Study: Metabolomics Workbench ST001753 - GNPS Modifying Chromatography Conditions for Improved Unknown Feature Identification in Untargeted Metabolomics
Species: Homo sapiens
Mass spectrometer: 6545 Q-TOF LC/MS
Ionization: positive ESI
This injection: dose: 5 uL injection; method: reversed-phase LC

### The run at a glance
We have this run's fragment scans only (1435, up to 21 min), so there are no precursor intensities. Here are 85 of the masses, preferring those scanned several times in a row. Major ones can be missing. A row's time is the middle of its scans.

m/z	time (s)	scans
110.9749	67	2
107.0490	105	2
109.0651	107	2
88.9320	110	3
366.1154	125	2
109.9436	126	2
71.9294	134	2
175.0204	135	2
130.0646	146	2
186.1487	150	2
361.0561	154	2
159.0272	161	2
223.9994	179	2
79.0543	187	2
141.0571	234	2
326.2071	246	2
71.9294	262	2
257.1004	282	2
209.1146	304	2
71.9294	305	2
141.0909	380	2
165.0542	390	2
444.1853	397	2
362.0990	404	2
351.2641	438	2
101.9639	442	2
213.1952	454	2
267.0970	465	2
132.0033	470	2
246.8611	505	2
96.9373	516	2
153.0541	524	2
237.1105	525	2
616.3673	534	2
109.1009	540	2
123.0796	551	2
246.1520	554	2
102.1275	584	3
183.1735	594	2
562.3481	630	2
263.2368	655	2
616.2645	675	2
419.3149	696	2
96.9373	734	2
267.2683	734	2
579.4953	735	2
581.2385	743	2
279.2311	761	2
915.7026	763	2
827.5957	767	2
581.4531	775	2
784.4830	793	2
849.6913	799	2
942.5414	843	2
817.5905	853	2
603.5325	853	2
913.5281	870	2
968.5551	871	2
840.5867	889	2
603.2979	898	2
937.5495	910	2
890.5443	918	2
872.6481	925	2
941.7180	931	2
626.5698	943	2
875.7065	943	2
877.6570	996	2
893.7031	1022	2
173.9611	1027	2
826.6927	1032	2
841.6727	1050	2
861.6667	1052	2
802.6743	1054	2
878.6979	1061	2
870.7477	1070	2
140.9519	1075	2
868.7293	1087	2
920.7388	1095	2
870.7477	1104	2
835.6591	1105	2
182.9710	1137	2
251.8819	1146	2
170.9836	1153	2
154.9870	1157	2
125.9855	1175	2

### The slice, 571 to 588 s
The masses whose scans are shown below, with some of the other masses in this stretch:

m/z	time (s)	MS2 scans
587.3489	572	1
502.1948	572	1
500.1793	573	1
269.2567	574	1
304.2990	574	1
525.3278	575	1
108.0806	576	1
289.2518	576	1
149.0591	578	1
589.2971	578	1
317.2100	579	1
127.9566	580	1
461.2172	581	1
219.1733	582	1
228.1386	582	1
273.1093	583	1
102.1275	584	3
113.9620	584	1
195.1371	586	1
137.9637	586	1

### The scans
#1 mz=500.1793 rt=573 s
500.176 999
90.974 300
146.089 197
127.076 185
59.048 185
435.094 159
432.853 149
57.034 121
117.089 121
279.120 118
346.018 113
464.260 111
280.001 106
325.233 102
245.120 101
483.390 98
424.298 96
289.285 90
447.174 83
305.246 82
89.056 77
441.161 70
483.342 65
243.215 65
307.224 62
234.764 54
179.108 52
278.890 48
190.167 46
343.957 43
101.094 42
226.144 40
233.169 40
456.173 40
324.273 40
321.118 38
Small ions: 127.076 C7H11O2+, 59.048 C3H7O+, 57.034 C3H5O+.

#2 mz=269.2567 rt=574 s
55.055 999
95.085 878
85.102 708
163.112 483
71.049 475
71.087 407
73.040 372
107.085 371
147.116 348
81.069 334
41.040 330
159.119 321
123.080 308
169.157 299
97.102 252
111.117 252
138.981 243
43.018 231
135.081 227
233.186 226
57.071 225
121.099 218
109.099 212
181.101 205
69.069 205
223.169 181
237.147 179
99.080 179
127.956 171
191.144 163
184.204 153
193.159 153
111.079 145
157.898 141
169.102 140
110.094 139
Small ions: 95.085 C7H11+, 81.069 C6H9+, 69.069 C5H9+, 57.071 C4H9+, 55.055 C4H7+, 43.018 C2H3O+.

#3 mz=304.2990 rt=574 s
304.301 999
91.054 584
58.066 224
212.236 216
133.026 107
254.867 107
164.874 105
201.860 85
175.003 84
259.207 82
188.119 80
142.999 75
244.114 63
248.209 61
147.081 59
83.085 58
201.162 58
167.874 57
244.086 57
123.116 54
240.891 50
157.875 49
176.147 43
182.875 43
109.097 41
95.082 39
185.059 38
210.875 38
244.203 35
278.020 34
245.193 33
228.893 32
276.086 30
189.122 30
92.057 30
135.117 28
Composition C21H38N+; not identified further. Likely class: Benzene and substituted derivatives.
Annotated peaks:
58.066 = C3H8N+
83.085 = C6H11+
91.054 = C7H7+
123.116 = C9H15+ loss of C12H23N
135.117 = C10H15+ loss of C11H23N
212.236 = C14H30N+ loss of C7H8
304.301 = C21H38N+ (precursor)

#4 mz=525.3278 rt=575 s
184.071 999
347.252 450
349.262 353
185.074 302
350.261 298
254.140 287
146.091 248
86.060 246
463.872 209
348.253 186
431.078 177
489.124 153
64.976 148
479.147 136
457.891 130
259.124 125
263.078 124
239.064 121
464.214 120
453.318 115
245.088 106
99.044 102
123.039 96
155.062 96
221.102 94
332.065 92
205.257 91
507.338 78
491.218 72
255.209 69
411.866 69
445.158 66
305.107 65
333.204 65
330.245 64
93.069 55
Small ions: 93.069 C7H9+, 86.060 C4H8NO+.

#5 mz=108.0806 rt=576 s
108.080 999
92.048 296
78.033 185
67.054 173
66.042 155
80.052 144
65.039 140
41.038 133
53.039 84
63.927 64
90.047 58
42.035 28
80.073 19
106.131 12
Tentative: 2,6-Dimethylpyridine (C7H9N, [M+H]+), Cc1cccc(C)n1, or a close isomer.
Annotated peaks:
41.038 = C3H5+ loss of C4H5N
53.039 = C4H5+ loss of C3H5N
65.039 = C5H5+ loss of C2H5N
67.054 = C5H7+ loss of C2H3N
78.033 = C5H4N+ loss of C2H6
92.048 = C6H6N+ loss of CH4
108.080 = C7H10N+ (precursor)

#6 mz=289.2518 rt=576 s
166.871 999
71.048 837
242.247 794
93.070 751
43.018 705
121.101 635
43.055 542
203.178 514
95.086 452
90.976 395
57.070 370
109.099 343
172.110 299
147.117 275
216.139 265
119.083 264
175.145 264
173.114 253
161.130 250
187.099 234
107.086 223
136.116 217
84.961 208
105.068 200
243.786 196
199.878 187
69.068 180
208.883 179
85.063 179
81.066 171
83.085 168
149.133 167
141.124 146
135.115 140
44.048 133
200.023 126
Ion formula probably C20H33O+. Much of the strong signal is not assigned to this ion.

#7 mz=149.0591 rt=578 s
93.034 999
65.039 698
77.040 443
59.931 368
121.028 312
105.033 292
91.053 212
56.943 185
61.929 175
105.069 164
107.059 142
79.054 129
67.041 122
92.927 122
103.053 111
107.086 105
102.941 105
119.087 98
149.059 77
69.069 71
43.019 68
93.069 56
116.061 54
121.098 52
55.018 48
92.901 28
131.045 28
C9H9O2+; most likely C9H8O2 as [M+H]+. No structure assigned.
Annotated peaks:
55.018 = C3H3O+ loss of C6H6O
65.039 = C5H5+ loss of C4H4O2
77.040 = C6H5+ loss of C3H4O2
79.054 = C6H7+ loss of C3H2O2
91.053 = C7H7+ loss of C2H2O2
93.034 = C6H5O+ loss of C3H4O
93.069 = C7H9+ loss of C2O2
103.053 = C8H7+ loss of CH2O2
105.033 = C7H5O+ loss of C2H4O
105.069 = C8H9+ loss of CO2
121.028 = C7H5O2+ loss of C2H4
149.059 = C9H9O2+ (precursor)

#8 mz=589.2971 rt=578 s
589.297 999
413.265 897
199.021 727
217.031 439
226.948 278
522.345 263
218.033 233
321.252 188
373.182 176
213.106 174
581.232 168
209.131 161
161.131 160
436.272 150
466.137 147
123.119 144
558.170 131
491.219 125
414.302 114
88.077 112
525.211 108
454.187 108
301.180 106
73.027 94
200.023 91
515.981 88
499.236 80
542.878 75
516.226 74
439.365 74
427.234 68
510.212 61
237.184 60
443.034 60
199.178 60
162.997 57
Mass differences fit C6H8O6 to 413.265. Small ions: 88.077 C4H10NO+.

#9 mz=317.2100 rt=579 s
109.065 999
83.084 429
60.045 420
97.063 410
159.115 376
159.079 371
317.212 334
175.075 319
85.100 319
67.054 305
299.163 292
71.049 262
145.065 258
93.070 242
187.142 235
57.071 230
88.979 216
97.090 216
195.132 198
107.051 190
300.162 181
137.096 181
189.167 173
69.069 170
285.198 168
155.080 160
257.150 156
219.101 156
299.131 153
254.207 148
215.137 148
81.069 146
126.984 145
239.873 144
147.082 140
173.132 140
Ion formula probably C20H29O3+.

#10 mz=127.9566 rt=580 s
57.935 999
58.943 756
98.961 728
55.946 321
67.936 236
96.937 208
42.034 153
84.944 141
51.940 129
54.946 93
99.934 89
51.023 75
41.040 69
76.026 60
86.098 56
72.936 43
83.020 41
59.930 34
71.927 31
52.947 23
Likely inorganic or metal-containing ion.

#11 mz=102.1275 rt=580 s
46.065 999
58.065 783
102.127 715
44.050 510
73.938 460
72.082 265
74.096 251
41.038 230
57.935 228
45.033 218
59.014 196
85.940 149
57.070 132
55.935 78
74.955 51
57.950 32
[M+H]+ of C6H15N; best candidate, uncertain: Triethylamine, CCN(CC)CC.
Annotated peaks:
41.038 = C3H5+
44.050 = C2H6N+ loss of C4H10
46.065 = C2H8N+ loss of C4H8
57.070 = C4H9+ loss of C2H7N
58.065 = C3H8N+ loss of C3H8
72.082 = C4H10N+ loss of C2H6
74.096 = C4H12N+ loss of C2H4
102.127 = C6H16N+ (precursor)
Chance of each structure for C6H15N [M+H]+:
Triethylamine, CCN(CC)CC 0.57
other 0.43

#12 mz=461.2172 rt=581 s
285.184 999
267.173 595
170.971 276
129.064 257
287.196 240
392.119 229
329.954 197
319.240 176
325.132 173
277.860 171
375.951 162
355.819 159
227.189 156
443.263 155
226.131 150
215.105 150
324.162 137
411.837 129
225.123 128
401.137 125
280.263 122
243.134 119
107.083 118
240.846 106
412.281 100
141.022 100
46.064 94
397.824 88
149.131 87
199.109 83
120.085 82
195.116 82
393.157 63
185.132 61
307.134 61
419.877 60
Composition C25H33O8+; not identified further. Much of the strong signal is not assigned to this ion.

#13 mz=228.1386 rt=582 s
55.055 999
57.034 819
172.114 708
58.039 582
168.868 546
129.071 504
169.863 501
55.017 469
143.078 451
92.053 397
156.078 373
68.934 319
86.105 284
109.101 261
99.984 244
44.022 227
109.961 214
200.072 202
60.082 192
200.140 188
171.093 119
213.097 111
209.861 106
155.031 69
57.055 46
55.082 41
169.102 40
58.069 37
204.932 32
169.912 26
C15H18NO+; most likely C15H17NO as [M+H]+. No structure assigned. Much of the strong signal is not assigned to this ion.

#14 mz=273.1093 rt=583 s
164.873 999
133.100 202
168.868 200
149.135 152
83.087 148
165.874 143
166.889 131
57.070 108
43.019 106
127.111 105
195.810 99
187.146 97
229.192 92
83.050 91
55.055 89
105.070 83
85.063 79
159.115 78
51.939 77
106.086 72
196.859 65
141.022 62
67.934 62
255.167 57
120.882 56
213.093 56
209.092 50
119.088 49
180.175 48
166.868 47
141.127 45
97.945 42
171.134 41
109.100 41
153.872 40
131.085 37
Small ions: 106.086 C4H12NO2+, 105.070 C8H9+, 83.050 C5H7O+, 57.070 C4H9+, 55.055 C4H7+.

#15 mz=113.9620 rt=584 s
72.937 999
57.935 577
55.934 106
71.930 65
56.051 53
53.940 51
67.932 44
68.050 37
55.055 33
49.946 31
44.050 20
Likely inorganic or metal-containing ion.

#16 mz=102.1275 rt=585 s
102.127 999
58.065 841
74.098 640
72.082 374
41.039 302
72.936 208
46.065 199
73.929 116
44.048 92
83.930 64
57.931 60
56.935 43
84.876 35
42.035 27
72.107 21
[M+H]+ of C6H15N; best candidate, uncertain: Triethylamine, CCN(CC)CC. Likely class: Organonitrogen compounds.
Annotated peaks:
41.039 = C3H5+
44.048 = C2H6N+ loss of C4H10
46.065 = C2H8N+ loss of C4H8
58.065 = C3H8N+ loss of C3H8
72.082 = C4H10N+ loss of C2H6
102.127 = C6H16N+ (precursor)
Chance of each structure for C6H15N [M+H]+:
Triethylamine, CCN(CC)CC 0.58
other 0.42

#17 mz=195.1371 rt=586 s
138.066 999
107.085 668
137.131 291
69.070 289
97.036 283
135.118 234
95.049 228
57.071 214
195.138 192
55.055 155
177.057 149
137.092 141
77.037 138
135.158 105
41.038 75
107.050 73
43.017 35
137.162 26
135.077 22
Ion formula probably C12H19O2+. The call may need more than this one scan.

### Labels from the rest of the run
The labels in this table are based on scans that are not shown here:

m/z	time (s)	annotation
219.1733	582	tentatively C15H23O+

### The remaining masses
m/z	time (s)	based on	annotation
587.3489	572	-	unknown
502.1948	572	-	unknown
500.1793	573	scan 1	unknown
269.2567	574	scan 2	unknown
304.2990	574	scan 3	C21H38N+
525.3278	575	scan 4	unknown
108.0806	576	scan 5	tentatively 2,6-Dimethylpyridine or an isomer, C7H9N [M+H]+, usually a lab contaminant
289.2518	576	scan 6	tentatively C20H33O+ (the spectrum may be mixed)
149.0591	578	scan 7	probably C9H8O2 [M+H]+
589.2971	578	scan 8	unknown
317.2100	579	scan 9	tentatively C20H29O3+
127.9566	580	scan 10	probably an inorganic or metal-containing ion
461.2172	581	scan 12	probably C25H33O8+ (the spectrum may be mixed)
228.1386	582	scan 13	probably C15H17NO [M+H]+ (the spectrum may be mixed)
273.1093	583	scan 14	unknown
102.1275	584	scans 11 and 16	tentatively Triethylamine, C6H15N [M+H]+, usually a lab contaminant
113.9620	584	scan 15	probably an inorganic or metal-containing ion
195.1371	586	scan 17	tentatively C12H19O2+
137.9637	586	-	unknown